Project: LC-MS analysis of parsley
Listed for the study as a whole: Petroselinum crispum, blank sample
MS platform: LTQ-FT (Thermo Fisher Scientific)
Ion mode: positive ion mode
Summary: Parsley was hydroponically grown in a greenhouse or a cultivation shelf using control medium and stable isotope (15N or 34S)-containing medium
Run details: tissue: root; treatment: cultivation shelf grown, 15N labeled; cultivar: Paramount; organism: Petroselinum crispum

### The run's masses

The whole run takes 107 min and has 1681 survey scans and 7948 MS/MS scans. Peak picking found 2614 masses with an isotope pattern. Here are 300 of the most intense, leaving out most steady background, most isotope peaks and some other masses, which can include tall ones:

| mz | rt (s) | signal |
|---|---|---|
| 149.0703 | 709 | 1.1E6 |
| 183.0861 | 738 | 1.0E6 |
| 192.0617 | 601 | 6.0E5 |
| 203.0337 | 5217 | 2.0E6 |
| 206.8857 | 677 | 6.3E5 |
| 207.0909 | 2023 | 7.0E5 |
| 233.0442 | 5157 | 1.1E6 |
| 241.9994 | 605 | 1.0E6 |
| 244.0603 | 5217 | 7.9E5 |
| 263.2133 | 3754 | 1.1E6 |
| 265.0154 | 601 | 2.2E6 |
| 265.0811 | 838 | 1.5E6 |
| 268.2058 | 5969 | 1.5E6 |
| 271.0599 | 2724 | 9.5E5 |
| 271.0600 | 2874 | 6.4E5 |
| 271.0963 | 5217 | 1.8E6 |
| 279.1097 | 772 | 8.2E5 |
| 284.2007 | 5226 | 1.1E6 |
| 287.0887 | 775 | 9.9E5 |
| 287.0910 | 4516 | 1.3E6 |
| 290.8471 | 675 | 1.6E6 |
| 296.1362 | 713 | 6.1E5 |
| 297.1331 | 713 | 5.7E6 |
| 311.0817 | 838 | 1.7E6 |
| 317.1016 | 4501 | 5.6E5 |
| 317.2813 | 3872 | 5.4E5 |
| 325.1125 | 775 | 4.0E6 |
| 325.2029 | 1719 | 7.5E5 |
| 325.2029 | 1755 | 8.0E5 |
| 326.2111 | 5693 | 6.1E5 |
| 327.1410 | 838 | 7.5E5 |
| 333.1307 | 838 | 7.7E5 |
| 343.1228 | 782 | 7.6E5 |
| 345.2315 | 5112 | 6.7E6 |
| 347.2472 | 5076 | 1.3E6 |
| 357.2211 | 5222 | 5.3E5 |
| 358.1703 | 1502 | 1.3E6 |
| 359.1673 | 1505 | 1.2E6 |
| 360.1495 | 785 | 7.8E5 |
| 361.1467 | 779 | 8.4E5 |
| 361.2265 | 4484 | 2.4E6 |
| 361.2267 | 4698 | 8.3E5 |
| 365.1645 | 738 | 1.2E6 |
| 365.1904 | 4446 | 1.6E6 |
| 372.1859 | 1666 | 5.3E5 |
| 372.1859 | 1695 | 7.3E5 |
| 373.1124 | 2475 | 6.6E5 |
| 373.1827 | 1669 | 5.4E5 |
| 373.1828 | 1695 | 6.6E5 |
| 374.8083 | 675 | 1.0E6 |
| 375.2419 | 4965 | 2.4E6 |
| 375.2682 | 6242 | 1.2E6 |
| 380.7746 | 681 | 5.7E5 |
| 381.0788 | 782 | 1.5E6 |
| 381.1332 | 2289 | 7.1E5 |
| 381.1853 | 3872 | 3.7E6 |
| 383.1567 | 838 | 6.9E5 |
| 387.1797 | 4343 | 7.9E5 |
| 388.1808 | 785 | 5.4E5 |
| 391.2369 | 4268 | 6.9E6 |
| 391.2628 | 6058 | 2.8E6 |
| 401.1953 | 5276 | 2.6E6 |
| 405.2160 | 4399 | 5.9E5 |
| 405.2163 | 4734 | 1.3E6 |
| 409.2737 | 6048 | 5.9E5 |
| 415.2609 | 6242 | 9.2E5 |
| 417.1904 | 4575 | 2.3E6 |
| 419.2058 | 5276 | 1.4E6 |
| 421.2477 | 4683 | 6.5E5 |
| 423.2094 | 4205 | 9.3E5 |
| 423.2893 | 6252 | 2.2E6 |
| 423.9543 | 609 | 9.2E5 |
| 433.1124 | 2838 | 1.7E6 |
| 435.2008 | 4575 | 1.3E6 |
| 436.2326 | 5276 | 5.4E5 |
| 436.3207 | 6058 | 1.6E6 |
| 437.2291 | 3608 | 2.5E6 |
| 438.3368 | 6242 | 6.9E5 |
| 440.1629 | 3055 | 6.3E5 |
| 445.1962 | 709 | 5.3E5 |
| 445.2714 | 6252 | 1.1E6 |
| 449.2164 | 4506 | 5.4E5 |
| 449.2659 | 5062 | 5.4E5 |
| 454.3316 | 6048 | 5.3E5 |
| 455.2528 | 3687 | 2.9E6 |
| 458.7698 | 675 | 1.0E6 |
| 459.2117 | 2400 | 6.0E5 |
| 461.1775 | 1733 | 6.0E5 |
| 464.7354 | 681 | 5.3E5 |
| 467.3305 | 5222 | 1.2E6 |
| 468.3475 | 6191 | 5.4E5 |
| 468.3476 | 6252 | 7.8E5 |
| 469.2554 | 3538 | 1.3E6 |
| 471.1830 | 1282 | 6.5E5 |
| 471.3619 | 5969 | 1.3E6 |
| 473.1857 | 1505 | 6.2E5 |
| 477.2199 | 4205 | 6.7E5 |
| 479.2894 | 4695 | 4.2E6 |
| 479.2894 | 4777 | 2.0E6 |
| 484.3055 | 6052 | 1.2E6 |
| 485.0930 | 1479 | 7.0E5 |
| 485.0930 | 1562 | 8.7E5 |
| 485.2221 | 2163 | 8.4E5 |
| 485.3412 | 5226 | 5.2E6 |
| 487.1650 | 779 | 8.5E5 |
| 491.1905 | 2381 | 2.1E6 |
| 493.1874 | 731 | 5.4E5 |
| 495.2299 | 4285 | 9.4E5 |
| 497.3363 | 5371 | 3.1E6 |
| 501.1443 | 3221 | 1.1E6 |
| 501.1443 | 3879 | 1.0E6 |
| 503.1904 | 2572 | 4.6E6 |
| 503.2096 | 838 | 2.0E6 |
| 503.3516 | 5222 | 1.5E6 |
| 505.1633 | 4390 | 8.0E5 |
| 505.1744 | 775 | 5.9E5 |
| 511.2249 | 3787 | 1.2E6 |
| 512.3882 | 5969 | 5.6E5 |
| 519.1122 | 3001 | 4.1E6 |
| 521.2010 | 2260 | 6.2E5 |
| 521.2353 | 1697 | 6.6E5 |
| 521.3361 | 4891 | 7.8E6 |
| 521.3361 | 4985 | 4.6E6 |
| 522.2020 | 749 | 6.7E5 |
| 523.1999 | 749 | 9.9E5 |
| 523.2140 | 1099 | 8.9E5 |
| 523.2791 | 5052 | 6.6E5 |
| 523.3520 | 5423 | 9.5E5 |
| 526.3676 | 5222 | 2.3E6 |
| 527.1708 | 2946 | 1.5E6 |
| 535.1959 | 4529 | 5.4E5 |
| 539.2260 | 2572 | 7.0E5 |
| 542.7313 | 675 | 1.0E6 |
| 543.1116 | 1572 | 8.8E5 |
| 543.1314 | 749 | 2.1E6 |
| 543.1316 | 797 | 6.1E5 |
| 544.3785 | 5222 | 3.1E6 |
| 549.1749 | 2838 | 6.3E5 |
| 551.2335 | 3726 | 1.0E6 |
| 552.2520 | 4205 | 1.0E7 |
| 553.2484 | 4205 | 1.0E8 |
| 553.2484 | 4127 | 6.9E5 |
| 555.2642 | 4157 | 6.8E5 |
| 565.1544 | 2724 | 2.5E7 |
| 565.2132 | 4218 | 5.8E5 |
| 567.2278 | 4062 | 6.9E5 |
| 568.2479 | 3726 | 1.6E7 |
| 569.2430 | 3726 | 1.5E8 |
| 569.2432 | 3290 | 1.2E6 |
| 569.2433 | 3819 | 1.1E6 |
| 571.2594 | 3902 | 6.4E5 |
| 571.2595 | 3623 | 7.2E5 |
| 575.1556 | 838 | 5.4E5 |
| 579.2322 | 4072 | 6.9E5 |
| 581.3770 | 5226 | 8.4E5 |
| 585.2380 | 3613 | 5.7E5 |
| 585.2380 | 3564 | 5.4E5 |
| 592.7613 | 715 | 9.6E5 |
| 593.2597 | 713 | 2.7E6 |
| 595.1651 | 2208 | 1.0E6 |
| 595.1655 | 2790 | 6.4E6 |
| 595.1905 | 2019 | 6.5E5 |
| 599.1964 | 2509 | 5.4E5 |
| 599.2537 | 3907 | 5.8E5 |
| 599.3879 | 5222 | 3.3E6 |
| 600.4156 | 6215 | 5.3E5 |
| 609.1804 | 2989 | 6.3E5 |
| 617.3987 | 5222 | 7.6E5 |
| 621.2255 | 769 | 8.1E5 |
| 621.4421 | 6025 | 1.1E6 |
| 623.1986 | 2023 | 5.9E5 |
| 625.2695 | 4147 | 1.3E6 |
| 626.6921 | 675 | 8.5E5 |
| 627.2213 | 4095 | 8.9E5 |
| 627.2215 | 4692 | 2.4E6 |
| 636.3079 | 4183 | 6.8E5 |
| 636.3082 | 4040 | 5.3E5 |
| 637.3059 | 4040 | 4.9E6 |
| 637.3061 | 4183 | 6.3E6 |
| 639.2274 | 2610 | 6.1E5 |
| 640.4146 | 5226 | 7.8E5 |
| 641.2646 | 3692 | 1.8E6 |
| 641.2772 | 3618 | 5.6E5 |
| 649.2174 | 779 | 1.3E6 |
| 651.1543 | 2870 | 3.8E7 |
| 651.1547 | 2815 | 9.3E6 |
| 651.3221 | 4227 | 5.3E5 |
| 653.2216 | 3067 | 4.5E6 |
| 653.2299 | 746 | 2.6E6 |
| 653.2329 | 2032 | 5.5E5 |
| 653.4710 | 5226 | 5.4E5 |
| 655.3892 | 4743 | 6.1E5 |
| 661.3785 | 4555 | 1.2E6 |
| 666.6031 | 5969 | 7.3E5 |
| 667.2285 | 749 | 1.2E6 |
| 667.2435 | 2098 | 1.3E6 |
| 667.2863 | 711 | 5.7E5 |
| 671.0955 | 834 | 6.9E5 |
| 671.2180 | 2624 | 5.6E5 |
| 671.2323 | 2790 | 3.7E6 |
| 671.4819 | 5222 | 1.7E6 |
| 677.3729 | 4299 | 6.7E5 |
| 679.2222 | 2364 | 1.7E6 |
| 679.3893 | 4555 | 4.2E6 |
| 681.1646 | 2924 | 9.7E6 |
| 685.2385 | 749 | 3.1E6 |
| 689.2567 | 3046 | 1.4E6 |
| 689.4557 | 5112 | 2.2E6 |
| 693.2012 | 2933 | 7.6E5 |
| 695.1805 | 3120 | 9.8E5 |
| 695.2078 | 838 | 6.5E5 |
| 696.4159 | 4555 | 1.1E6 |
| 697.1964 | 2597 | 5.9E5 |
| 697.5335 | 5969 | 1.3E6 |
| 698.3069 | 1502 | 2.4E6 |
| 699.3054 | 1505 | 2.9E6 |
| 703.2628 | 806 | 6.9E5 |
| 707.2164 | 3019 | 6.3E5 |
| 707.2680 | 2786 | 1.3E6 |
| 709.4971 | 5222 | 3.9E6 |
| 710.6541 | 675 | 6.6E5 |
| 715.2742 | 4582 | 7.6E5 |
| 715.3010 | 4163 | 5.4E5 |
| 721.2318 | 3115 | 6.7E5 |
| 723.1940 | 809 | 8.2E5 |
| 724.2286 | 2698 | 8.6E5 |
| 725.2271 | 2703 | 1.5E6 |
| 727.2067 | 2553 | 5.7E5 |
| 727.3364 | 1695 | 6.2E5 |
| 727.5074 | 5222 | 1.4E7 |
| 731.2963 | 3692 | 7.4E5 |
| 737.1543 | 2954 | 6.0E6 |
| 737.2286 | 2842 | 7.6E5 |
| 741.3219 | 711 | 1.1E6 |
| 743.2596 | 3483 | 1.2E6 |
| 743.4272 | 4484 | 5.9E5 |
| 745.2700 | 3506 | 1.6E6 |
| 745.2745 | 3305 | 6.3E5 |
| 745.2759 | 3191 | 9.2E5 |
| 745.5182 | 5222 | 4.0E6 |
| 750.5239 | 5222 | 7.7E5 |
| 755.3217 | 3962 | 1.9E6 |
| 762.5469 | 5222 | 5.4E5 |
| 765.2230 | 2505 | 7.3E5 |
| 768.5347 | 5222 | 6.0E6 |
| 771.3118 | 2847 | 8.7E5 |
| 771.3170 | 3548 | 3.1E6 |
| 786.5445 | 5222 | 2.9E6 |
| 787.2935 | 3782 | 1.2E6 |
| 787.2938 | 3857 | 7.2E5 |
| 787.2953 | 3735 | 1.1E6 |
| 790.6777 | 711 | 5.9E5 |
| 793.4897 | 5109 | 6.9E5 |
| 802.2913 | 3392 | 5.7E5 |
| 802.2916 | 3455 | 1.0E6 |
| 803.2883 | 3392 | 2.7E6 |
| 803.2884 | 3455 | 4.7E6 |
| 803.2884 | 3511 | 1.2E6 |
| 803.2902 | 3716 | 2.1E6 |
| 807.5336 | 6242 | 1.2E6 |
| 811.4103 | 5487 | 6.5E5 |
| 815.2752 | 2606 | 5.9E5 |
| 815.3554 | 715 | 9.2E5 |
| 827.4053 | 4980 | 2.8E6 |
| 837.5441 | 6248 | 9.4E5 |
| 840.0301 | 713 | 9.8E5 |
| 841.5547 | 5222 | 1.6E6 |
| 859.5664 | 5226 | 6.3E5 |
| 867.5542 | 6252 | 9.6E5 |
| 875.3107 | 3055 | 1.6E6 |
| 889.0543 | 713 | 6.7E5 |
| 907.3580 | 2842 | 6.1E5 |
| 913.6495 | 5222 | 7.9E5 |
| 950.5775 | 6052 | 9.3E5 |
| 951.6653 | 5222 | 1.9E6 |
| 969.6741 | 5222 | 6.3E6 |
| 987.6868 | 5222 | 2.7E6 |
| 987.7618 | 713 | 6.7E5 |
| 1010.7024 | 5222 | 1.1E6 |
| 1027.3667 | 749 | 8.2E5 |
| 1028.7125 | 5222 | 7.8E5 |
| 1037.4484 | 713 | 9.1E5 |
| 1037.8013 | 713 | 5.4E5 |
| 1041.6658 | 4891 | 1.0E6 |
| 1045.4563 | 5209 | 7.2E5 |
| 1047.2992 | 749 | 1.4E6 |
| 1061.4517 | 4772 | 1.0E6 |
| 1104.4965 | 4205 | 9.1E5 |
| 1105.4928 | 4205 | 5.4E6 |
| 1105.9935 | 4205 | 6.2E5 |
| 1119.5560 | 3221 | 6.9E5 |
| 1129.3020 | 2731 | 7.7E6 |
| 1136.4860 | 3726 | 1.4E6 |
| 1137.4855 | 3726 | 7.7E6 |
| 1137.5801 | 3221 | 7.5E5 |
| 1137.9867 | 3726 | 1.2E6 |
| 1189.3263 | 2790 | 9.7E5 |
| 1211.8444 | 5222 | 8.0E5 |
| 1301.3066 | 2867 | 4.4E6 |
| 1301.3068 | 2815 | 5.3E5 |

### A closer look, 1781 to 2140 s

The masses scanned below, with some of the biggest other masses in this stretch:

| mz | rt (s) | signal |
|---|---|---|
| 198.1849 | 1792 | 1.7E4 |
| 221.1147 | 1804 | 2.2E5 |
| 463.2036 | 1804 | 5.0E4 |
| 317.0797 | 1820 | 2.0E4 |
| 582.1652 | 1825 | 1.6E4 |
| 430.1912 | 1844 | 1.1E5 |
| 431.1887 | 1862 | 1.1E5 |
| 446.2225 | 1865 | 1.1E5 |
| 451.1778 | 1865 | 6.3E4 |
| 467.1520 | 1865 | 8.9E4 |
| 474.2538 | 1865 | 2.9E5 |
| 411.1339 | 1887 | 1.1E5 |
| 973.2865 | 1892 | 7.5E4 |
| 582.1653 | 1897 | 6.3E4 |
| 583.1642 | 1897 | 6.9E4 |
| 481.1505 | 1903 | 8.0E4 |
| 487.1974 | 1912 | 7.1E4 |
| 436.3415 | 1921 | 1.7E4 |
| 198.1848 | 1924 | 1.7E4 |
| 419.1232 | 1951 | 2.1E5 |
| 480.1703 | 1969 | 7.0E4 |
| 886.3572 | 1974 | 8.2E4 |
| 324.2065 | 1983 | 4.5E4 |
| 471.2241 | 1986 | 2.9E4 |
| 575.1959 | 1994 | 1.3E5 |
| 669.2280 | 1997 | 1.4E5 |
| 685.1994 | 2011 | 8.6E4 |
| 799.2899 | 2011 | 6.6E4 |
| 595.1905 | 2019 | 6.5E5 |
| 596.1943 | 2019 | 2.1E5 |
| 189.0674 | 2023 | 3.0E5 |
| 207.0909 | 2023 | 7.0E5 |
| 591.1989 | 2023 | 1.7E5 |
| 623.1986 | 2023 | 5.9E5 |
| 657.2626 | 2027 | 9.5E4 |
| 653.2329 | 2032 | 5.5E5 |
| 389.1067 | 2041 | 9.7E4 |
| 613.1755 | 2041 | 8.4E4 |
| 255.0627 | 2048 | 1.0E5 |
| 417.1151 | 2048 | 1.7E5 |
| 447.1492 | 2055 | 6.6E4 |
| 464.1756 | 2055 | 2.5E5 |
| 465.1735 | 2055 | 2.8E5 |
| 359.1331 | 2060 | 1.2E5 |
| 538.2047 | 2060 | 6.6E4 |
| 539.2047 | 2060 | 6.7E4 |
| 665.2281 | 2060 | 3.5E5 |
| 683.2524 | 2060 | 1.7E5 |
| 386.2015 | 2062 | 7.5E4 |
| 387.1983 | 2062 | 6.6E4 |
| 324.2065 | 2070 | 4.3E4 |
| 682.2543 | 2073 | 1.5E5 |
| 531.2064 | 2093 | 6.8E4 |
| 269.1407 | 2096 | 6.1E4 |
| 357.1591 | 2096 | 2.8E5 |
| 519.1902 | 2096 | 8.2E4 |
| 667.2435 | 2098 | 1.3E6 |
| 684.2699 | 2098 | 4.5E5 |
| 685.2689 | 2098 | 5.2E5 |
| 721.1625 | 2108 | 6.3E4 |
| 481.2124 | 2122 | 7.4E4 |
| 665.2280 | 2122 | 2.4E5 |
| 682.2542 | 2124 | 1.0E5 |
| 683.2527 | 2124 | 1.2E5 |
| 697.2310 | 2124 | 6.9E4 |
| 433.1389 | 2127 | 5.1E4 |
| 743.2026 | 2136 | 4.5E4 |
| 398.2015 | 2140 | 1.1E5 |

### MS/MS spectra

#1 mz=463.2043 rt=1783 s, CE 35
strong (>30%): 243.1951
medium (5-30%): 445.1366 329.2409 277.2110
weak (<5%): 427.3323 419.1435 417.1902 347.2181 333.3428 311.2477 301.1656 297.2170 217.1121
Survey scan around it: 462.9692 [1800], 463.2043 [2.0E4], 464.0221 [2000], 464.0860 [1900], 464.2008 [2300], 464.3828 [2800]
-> Unassigned.

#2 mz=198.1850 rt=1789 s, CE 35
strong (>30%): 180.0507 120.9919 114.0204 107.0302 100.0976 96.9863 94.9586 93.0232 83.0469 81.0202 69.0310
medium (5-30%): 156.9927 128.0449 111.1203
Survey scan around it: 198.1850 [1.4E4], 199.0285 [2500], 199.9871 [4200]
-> Ion formula probably C12H24NO+. Much of the strong signal is not assigned to this ion.

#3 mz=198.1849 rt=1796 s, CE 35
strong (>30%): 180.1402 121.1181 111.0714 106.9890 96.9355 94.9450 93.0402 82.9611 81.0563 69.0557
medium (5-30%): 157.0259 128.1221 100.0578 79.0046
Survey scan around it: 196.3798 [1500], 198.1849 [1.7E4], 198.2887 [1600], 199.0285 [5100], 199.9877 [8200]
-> Ion formula probably C12H24NO+. Much of the strong signal is not assigned to this ion.

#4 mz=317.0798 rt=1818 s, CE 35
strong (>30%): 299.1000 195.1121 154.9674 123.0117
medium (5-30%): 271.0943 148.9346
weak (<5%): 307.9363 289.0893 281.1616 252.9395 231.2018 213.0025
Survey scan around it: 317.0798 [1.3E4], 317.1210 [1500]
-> Ranked ion formulas (unconfirmed): C12H17N2O6S+, score 0.36.

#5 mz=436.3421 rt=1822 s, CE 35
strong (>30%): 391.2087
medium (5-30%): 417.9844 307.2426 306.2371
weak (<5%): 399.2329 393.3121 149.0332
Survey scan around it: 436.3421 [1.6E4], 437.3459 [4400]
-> Ion formula probably C26H46NO4+. Much of the strong signal is not assigned to this ion.

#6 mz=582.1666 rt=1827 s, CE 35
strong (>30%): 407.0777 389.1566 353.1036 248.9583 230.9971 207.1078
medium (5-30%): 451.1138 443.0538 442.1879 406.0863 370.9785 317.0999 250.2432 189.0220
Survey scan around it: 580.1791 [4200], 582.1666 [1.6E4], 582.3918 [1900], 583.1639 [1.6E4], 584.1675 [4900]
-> Ranked ion formulas (unconfirmed): C30H27F3N3O4S+, score 0.48.

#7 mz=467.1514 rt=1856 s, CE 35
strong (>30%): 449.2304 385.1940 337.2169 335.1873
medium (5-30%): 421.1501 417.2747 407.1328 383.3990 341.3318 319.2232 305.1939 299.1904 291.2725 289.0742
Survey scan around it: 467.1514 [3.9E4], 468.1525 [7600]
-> Ion formula probably C20H28NaO11+. Much of the strong signal is not assigned to this ion.

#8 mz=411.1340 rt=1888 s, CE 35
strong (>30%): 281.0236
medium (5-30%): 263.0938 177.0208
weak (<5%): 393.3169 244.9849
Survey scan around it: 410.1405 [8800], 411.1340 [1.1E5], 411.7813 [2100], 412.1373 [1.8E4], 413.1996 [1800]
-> Ranked ion formulas (unconfirmed): C25H19N2O4+, score 0.71.

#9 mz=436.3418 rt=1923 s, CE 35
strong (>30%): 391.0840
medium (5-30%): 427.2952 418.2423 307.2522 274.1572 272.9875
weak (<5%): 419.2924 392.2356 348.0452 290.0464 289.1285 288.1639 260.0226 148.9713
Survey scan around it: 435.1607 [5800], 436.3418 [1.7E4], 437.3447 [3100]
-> Ion formula probably C26H46NO4+. Much of the strong signal is not assigned to this ion.

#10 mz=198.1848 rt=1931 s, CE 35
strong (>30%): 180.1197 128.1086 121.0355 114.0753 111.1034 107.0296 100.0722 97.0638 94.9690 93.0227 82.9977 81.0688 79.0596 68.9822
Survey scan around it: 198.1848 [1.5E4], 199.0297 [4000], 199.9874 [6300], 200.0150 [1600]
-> Ion formula probably C12H24NO+. Much of the strong signal is not assigned to this ion.

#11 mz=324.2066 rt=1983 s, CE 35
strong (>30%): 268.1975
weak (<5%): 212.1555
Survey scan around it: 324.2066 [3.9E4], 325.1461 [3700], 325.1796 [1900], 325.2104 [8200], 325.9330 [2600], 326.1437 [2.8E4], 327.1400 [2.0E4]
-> Ion formula probably C20H26N3O+. This scan alone may not settle the call. Much of the strong signal is not assigned to this ion.

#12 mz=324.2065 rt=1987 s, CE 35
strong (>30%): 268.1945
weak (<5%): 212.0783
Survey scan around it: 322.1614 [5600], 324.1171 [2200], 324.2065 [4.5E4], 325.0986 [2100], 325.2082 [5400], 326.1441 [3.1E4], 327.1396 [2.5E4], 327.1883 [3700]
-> Ion formula probably C20H26N3O+. This scan alone may not settle the call. Estimated probability 0.88.

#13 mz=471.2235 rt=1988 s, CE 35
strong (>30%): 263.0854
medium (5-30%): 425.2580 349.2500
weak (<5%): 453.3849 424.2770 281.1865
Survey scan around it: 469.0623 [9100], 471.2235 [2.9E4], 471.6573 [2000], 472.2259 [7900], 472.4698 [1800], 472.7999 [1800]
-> Ranked ion formulas (unconfirmed): C24H31N4O6+, score 0.13.

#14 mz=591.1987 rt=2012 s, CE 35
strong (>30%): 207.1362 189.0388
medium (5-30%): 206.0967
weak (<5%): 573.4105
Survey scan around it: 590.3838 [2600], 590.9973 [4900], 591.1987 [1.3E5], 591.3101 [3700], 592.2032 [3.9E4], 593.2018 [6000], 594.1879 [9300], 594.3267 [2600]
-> Ranked ion formulas (unconfirmed): C22H36N2NaO15+, score 0.22.

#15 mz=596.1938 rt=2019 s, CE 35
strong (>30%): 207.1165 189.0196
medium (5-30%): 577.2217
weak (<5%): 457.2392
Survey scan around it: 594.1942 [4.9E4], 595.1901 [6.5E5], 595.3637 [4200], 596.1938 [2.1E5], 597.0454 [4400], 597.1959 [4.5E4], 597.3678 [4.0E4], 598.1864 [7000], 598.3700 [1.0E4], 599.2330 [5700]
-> Ranked ion formulas (unconfirmed): C19H38N3O16S+, score 0.23.

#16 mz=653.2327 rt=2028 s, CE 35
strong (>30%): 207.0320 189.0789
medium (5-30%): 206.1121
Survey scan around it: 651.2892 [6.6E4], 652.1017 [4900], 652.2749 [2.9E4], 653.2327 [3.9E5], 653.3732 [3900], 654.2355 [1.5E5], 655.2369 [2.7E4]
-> Likely Cromoglicate lisetil, CCOC(=O)c1cc(=O)c2c(OCC(COc3cccc4oc(C(=O)OCC)cc(=O)c34)OC(=O)C(N)CCCCN)cccc2o1 (C33H36N2O12, [M+H]+). Estimated probability 0.82.
Ranked candidates for C33H36N2O12 [M+H]+:
- Cromoglicate lisetil, CCOC(=O)c1cc(=O)c2c(OCC(COc3cccc4oc(C(=O)OCC)cc(=O)c34)OC(=O)C(N)CCCCN)cccc2o1 (82%)
- not listed (18%)

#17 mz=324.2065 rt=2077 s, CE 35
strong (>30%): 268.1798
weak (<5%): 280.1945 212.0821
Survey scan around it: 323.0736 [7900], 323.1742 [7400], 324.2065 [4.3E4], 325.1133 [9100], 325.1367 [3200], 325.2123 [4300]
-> Ion formula probably C20H26N3O+. Estimated probability 0.68.

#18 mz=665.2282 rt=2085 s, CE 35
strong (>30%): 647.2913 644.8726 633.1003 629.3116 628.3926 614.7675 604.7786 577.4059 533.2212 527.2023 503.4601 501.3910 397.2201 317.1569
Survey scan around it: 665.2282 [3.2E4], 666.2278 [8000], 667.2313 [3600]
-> Ion formula probably C28H41O18+. Much of the strong signal is not assigned to this ion.

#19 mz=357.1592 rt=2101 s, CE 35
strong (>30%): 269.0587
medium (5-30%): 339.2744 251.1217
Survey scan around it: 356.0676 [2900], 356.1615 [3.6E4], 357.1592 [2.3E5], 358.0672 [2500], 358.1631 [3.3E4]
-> Ranked ion formulas (unconfirmed): C15H25N4O4S+, score 0.16.

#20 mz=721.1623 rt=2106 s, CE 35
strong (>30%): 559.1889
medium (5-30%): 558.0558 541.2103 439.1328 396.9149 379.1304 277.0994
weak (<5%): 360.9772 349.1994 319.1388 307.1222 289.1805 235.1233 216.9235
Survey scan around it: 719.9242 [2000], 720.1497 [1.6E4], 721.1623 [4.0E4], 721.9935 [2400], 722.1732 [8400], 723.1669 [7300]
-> Formula C23H37N4O18PS ([M+H]+), rings plus double bonds: 8. No structure assigned.

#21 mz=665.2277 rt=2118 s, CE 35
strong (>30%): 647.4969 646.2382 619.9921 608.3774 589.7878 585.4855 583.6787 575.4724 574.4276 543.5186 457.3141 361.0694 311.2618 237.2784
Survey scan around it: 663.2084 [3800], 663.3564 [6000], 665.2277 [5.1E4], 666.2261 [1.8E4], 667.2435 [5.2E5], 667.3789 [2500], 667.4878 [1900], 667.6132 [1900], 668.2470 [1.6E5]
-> Ion formula probably C28H41O18+. This scan alone may not settle the call. Much of the strong signal is not assigned to this ion.

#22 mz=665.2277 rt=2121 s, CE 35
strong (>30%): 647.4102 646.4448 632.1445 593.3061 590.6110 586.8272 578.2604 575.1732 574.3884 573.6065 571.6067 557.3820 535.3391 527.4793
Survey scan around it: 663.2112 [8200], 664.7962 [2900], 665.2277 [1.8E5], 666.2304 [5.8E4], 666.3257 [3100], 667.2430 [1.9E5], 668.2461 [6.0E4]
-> Ion formula probably C28H41O18+. This scan alone may not settle the call. Much of the strong signal is not assigned to this ion.

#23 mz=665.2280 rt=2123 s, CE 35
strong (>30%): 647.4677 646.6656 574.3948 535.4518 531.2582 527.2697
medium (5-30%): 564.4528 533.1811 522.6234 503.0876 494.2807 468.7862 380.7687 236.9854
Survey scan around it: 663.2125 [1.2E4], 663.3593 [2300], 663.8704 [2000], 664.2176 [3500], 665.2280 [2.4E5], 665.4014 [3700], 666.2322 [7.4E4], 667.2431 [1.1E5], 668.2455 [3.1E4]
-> Ion formula probably C28H41O18+. This scan alone may not settle the call. Much of the strong signal is not assigned to this ion.

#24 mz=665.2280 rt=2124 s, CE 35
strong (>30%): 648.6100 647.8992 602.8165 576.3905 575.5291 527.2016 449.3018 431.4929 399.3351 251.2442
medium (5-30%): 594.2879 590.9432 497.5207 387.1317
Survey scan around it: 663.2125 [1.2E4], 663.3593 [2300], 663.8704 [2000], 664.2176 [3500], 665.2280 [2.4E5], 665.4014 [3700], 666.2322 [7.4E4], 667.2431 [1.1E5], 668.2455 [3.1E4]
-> Ion formula probably C28H41O18+. This scan alone may not settle the call. Much of the strong signal is not assigned to this ion.

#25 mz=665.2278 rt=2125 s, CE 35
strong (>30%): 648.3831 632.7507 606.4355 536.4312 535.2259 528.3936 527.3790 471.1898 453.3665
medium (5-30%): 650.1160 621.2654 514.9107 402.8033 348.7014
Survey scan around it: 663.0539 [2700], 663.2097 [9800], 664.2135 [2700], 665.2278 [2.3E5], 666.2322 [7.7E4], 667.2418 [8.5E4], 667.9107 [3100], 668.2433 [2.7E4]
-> Ion formula probably C28H41O18+. This scan alone may not settle the call. Much of the strong signal is not assigned to this ion.

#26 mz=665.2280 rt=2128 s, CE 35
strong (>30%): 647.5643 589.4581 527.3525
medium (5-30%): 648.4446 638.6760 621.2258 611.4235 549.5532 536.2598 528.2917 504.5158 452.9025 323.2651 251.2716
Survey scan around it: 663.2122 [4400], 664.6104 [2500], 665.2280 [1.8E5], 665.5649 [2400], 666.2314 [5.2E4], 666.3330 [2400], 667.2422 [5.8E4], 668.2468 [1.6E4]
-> Ion formula probably C28H41O18+. This scan alone may not settle the call. Much of the strong signal is not assigned to this ion.

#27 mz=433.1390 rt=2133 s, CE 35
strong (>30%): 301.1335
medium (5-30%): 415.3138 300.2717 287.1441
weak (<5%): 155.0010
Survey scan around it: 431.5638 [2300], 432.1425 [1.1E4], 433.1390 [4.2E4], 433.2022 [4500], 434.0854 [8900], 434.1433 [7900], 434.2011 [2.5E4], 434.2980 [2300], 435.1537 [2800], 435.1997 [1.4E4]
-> Ranked ion formulas (unconfirmed): C24H21N2O6+, score 0.30.

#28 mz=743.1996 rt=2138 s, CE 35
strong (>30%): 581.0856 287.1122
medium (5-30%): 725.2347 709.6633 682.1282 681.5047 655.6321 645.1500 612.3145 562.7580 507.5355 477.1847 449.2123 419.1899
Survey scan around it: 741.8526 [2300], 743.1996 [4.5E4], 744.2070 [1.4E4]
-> Ranked ion formulas (unconfirmed): C43H32N2NaO9+, score 0.14.

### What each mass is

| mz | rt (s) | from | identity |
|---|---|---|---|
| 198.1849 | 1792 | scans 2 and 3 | tentatively C12H24NO+ (the spectrum may be mixed) |
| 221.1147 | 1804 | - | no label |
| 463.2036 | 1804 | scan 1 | no label |
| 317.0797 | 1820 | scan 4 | no label |
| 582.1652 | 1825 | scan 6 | no label |
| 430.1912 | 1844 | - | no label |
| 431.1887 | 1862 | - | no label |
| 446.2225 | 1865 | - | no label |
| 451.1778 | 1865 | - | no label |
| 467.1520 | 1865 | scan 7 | tentatively C20H28NaO11+ (the spectrum may be mixed) |
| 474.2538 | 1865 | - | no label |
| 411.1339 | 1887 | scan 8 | no label |
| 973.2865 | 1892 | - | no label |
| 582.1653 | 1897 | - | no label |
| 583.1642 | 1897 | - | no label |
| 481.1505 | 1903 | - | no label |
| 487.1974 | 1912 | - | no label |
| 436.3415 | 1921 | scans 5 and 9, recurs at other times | tentatively C26H46NO4+ (the spectrum may be mixed) (perhaps background, or a peak's tail) |
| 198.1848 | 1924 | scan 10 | tentatively C12H24NO+ (the spectrum may be mixed) |
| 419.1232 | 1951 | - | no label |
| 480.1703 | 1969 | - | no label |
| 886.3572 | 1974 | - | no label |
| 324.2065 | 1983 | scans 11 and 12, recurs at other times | tentatively C20H26N3O+ (the spectrum may be mixed) (perhaps background, or a peak's tail) |
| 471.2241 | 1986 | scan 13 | no label |
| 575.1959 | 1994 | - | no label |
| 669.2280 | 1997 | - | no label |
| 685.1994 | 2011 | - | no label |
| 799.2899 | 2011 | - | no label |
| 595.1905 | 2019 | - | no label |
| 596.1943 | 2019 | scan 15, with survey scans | probably an isotope peak of 595.1905 |
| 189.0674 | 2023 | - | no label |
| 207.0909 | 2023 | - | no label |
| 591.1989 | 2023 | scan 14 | no label |
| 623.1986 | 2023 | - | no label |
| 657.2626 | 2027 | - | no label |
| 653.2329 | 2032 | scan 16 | likely Cromoglicate lisetil, C33H36N2O12 [M+H]+ |
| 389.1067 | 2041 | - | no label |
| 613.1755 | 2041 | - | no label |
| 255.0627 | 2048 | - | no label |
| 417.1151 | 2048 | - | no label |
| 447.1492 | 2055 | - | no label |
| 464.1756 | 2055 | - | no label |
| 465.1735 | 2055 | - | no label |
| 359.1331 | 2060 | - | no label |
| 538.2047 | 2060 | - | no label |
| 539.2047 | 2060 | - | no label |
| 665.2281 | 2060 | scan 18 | tentatively C28H41O18+ (the spectrum may be mixed) |
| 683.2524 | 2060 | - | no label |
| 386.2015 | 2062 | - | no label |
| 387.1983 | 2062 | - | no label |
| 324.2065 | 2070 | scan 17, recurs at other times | tentatively C20H26N3O+ (perhaps background, or a peak's tail) |
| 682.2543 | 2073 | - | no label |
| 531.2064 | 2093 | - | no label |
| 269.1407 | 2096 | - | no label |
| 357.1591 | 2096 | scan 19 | no label |
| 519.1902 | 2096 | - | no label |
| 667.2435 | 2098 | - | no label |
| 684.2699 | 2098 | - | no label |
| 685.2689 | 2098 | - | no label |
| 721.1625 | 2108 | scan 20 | probably C23H37N4O18PS [M+H]+ |
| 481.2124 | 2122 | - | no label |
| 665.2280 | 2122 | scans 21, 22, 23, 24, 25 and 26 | tentatively C28H41O18+ (the spectrum may be mixed) |
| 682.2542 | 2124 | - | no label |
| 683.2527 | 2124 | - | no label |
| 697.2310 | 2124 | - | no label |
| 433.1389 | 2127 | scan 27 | no label |
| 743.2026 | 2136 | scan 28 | no label |
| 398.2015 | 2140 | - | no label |